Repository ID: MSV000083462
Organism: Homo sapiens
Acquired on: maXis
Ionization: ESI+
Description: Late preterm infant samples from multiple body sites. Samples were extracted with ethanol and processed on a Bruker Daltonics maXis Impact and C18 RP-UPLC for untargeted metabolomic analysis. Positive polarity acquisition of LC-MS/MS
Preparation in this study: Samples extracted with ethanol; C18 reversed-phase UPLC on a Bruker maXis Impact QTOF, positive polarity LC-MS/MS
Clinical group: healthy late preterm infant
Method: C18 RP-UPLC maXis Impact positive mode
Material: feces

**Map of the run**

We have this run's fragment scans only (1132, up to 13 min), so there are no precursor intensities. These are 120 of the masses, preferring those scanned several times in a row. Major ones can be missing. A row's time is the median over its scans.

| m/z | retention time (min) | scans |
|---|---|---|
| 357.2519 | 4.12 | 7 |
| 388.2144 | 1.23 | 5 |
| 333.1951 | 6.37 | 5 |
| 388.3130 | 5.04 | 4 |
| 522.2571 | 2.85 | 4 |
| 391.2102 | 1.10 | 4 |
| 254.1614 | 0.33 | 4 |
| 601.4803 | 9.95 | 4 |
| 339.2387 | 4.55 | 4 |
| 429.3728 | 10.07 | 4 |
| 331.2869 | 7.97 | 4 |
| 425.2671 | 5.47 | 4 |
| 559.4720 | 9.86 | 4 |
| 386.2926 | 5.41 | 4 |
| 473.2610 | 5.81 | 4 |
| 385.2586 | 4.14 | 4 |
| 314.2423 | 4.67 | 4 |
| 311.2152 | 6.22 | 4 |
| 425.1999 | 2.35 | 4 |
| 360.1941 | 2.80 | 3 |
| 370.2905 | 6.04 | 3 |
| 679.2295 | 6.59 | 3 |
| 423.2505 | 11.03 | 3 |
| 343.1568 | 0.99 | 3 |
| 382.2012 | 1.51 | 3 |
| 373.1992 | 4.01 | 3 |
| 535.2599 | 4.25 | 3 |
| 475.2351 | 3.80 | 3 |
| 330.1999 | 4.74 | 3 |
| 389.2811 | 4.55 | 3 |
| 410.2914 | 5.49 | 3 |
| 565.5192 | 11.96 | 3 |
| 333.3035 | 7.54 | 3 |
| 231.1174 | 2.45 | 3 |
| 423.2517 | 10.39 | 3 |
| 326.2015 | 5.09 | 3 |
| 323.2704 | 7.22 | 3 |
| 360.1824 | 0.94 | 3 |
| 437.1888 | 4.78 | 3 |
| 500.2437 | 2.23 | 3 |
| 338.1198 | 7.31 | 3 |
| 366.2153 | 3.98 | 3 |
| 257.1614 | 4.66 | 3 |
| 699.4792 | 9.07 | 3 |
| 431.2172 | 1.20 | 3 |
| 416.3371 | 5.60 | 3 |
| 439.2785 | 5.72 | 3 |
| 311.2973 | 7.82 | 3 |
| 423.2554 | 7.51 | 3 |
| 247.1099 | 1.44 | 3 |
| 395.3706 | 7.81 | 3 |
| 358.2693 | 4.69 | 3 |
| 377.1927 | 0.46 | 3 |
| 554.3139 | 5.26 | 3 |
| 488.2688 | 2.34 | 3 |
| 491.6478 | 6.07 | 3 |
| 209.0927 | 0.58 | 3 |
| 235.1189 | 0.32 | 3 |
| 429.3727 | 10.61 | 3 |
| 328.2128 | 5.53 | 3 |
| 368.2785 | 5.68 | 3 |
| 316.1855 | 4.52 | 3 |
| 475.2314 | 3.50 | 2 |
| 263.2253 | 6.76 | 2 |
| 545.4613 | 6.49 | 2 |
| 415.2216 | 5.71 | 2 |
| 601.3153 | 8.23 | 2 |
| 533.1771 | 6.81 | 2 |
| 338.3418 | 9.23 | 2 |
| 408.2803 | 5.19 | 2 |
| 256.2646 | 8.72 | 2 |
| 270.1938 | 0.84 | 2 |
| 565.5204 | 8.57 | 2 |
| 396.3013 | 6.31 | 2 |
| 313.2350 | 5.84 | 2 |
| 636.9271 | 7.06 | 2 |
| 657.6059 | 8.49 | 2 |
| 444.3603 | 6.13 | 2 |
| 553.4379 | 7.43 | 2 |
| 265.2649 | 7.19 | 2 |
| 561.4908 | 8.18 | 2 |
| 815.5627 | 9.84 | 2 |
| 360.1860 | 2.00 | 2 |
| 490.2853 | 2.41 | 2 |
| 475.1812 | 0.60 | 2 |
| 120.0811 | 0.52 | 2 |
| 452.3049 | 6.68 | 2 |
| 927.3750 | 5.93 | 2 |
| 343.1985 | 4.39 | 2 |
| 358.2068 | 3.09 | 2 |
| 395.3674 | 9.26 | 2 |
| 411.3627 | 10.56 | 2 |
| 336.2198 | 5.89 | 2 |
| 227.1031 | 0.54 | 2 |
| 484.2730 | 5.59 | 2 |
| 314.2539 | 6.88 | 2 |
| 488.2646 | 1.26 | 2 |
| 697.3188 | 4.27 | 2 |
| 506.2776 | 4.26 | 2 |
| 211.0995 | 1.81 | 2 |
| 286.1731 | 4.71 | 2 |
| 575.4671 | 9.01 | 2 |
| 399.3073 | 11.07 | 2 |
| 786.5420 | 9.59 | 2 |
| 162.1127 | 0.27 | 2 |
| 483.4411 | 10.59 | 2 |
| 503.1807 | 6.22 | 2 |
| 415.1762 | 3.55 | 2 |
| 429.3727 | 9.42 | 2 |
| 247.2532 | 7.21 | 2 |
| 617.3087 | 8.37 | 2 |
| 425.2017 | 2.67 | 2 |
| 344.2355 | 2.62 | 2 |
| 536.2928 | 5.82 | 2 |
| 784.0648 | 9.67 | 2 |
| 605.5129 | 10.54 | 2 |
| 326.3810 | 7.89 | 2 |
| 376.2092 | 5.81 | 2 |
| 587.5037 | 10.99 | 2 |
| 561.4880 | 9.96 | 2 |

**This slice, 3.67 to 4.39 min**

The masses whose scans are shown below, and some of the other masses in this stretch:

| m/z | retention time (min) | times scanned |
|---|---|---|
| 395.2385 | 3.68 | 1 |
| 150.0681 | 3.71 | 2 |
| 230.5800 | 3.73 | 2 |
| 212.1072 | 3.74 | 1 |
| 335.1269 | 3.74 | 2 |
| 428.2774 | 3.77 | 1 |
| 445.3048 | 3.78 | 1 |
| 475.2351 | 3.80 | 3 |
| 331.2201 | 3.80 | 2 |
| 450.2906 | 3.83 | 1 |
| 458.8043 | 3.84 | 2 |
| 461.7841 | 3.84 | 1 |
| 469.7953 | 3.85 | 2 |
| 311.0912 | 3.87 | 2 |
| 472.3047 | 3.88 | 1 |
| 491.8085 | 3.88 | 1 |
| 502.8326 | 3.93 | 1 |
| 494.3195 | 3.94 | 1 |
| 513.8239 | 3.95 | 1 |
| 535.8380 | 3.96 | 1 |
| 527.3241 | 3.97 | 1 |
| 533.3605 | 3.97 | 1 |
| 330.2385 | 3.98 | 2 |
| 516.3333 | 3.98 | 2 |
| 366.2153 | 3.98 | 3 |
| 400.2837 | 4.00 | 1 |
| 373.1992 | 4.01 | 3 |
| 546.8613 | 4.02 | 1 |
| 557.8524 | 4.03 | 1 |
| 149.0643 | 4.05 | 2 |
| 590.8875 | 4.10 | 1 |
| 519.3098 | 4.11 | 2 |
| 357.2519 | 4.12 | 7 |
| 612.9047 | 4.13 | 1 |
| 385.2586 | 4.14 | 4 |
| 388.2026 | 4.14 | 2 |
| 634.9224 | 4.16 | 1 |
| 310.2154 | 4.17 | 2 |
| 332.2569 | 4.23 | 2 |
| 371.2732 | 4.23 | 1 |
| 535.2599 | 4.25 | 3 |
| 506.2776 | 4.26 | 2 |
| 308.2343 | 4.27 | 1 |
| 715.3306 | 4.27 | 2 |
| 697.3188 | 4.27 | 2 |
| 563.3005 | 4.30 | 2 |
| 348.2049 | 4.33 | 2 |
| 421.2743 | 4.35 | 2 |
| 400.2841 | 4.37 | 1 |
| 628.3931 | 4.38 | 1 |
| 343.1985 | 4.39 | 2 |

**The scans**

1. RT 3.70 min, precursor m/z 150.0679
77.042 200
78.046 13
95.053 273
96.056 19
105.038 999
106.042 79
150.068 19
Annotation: Best ion formula, uncertain: C7H8N3O+. A better scan would help confirm this. Some main peaks are unassigned, so the spectrum may be mixed.

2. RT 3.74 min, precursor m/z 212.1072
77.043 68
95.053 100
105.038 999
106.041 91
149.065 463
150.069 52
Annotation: Tentative formulas, best first: C6H18N3O3S+, score 0.55. If right, neutral C6H17N3O3S, [M+H]+. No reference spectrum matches.

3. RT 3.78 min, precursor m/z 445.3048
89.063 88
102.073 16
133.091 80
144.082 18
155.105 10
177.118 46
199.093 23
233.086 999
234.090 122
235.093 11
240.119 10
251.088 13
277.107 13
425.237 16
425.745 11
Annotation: Best ion formula, uncertain: C21H41N4O6+. A better scan would help confirm this. Estimated probability 0.62.

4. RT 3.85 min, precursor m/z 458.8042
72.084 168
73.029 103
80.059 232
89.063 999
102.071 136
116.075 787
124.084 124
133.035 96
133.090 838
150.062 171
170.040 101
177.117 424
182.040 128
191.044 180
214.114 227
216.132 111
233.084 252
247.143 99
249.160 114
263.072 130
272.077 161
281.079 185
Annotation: By mass alone: 73.029 C3H5O2+. Formula: undetermined. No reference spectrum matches.

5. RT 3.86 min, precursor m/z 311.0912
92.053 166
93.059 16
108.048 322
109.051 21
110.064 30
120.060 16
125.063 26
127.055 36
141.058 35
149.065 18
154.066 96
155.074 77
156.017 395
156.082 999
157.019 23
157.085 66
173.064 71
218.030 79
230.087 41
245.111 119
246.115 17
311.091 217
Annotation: Formula: undetermined. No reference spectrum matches. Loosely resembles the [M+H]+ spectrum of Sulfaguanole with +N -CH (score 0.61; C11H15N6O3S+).

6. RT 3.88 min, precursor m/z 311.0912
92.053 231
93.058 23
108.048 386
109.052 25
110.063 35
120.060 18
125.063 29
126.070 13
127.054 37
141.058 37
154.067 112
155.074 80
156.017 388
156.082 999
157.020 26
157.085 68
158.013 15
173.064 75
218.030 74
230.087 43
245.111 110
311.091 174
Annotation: Formula: undetermined. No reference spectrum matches. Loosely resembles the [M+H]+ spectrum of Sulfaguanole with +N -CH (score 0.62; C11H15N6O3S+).

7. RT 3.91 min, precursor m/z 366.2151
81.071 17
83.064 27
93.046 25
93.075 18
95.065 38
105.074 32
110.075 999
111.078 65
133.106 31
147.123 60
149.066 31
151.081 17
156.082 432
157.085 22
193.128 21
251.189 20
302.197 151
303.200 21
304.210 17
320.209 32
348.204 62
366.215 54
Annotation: Losses from the precursor: CH2O2 + H2O to 302.197. By mass alone: 156.082 C11H10N+. Formula: undetermined. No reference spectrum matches.

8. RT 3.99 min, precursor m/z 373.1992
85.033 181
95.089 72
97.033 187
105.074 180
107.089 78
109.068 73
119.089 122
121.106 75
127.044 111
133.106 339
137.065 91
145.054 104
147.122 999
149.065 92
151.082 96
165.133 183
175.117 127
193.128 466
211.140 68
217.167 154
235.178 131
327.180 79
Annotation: Best ion formula, uncertain: C20H30NaO5+. This ion alone may not settle the call. Some main peaks are unassigned, so the spectrum may be mixed.

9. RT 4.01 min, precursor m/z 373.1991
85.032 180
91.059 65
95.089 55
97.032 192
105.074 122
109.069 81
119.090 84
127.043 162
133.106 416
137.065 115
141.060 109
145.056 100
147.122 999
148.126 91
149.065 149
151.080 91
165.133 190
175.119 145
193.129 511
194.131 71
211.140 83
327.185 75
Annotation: Best ion formula, uncertain: C20H30NaO5+. This ion alone may not settle the call. Some main peaks are unassigned, so the spectrum may be mixed.

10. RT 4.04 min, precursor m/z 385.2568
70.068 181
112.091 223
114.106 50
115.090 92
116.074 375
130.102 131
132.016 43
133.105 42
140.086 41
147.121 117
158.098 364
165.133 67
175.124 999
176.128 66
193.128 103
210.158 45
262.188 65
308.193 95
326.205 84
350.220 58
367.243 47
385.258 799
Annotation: Best ion formula, uncertain: C17H33N6O4+. A better scan would help confirm this. Estimated probability 0.73.

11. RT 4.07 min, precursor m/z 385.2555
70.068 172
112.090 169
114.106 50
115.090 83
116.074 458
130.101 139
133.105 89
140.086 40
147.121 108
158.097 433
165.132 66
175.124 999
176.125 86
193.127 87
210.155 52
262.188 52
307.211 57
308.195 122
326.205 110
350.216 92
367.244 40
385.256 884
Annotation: C17H33N6O4+; most likely C17H32N6O4 as [M+H]+. No structure assigned. A better scan would help confirm this. Estimated probability 0.72.

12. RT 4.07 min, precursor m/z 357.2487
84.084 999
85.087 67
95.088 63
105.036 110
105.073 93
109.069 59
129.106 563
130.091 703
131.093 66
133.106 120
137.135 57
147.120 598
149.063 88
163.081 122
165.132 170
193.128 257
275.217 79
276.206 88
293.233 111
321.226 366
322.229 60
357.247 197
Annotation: Losses from the precursor: 2 H2O to 321.226, CH2O2 + H2O to 293.233. Formula: undetermined. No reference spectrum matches.

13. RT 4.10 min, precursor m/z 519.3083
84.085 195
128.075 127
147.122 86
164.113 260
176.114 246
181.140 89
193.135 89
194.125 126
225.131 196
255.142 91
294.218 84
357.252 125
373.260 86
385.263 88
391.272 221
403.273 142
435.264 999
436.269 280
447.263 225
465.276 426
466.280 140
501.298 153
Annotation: Losses from the precursor: H2O to 501.298, 3 H2O to 465.276. Formula: undetermined. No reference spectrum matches.

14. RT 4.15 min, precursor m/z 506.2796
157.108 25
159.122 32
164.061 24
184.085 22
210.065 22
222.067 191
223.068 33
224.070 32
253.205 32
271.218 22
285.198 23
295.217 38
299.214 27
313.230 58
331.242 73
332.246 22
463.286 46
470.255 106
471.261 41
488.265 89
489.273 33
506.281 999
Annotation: Formula: undetermined. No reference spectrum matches.

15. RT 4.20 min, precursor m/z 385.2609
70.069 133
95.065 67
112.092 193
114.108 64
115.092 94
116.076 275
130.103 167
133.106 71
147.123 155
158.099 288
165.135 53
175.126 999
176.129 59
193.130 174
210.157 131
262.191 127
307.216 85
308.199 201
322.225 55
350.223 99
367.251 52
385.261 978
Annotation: C17H33N6O4+; most likely C17H32N6O4 as [M+H]+. No structure assigned.

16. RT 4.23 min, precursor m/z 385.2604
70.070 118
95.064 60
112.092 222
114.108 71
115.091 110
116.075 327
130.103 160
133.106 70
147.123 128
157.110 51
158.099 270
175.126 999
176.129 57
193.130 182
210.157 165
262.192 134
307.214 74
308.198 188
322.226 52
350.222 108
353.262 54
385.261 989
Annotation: Losses from the precursor: H2O + NH3 to 350.222. C17H33N6O4+; most likely C17H32N6O4 as [M+H]+. No structure assigned.

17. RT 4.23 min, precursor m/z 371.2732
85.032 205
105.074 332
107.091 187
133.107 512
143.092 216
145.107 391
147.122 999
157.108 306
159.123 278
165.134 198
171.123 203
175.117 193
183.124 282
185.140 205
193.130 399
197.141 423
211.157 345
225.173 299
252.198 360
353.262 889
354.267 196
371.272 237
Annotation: Losses from the precursor: H2O to 353.262. Tentative formulas, best first: C20H39N2O2S+, score 0.16. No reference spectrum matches.

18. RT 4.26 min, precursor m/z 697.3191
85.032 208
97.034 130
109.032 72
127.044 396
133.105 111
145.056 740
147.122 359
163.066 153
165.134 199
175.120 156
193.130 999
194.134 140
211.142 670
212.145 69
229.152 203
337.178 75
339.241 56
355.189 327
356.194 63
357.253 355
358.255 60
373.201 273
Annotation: Formula: undetermined. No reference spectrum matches.

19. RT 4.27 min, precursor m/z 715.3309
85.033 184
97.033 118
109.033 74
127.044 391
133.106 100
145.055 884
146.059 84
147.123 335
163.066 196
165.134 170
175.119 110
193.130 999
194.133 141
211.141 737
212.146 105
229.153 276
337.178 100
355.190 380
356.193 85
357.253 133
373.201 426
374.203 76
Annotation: Best formula C36H43FN10O3S as [M+H]+; not identified further.

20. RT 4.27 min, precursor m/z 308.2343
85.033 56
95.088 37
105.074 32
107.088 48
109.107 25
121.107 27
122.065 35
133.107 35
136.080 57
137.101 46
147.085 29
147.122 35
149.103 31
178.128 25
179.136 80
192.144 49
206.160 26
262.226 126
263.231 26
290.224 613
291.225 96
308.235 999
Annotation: Losses from the precursor: H2O to 290.224. Tentative formulas, best first: C17H30N3O2+, score 0.44. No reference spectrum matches.

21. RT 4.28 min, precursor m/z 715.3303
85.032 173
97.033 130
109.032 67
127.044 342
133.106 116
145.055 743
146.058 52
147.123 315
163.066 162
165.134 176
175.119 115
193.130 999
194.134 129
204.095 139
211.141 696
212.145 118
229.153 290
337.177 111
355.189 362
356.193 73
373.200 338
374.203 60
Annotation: C36H41F2N10O4+ fits the precursor's mass; [M+H]+ of C36H40F2N10O4. Structure not assigned.

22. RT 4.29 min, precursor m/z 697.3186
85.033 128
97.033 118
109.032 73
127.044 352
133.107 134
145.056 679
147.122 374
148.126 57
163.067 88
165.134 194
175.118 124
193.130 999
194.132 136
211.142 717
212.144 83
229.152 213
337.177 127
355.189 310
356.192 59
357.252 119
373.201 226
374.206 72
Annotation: Appears at about the same time as scan 19, and the two masses fit one molecule, C36H43FN10O3S, as [M+H]+ there and [M+H-H2O]+ here. Without that clue: Formula: undetermined. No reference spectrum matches.

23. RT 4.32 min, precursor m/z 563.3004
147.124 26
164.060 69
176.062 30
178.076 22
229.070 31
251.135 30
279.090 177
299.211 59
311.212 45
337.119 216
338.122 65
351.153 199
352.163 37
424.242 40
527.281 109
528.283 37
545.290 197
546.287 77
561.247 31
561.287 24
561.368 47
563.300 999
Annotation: Losses from the precursor: H2O to 545.290, 2 H2O to 527.281. By mass alone: 147.124 C5H15N4O+. Formula: undetermined. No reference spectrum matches.

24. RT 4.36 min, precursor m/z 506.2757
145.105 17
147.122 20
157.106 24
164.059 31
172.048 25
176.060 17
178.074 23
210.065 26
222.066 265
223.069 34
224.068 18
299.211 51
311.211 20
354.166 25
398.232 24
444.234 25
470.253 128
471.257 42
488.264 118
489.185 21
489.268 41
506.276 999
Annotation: Losses from the precursor: H2O to 488.264, 2 H2O to 470.253. Formula: undetermined. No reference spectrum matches.

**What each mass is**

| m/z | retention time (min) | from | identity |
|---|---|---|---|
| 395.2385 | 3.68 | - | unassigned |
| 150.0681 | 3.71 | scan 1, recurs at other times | tentatively C7H8N3O+ (the spectrum may be mixed) (perhaps background, or a peak's tail) |
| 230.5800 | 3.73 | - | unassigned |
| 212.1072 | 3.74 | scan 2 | unassigned |
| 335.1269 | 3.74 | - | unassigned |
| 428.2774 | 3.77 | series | probably an ethoxylated polymer, in a series 44.026 Da apart in neutral mass |
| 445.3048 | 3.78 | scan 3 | tentatively C21H41N4O6+ |
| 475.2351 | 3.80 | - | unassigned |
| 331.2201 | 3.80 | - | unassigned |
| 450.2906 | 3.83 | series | probably an ethoxylated polymer, in a series 44.026 Da apart in neutral mass |
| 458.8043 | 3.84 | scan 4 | unassigned |
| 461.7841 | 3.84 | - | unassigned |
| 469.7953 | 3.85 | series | probably an ethoxylated polymer, in a series 44.026 Da apart in neutral mass |
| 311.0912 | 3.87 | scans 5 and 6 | unassigned |
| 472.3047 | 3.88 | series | probably an ethoxylated polymer, in a series 44.026 Da apart in neutral mass |
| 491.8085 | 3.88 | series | probably an ethoxylated polymer, in a series 44.026 Da apart in neutral mass |
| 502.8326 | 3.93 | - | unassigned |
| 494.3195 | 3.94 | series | probably an ethoxylated polymer, in a series 44.026 Da apart in neutral mass |
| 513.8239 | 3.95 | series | probably an ethoxylated polymer, in a series 44.026 Da apart in neutral mass |
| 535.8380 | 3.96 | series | probably an ethoxylated polymer, in a series 44.026 Da apart in neutral mass |
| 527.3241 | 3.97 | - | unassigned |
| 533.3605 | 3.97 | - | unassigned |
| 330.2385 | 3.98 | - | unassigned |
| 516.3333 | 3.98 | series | probably an ethoxylated polymer, in a series 44.026 Da apart in neutral mass |
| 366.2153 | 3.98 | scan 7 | unassigned |
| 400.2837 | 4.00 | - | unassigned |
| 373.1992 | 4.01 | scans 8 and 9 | tentatively C20H30NaO5+ (the spectrum may be mixed) |
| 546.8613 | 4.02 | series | probably an ethoxylated polymer, in a series 44.026 Da apart in neutral mass |
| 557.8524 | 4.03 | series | probably an ethoxylated polymer, in a series 44.026 Da apart in neutral mass |
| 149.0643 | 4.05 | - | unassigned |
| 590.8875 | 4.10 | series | probably an ethoxylated polymer, in a series 44.026 Da apart in neutral mass |
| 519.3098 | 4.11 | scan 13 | unassigned |
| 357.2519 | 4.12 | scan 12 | unassigned |
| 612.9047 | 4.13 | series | probably an ethoxylated polymer, in a series 44.026 Da apart in neutral mass |
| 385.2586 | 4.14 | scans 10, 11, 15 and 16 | probably C17H32N6O4 [M+H]+ |
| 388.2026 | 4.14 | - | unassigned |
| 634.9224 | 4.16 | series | probably an ethoxylated polymer, in a series 44.026 Da apart in neutral mass |
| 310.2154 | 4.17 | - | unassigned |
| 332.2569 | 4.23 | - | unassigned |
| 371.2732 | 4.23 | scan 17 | unassigned |
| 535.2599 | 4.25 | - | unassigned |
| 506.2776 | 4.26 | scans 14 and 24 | unassigned |
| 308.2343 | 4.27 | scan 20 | unassigned |
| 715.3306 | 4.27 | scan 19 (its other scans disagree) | probably C36H43FN10O3S [M+H]+ |
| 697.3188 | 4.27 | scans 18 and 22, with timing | probably [M+H-H2O]+ of the molecule that gives 715.3306 (C36H43FN10O3S) |
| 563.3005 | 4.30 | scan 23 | unassigned |
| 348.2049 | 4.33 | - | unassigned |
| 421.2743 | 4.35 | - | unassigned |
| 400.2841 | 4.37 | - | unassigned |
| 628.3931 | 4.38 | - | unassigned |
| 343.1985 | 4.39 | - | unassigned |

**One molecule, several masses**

- At 4.27 min, 2 masses probably come from one molecule, C36H43FN10O3S: 715.3306 [M+H]+ and 697.3188 [M+H-H2O]+.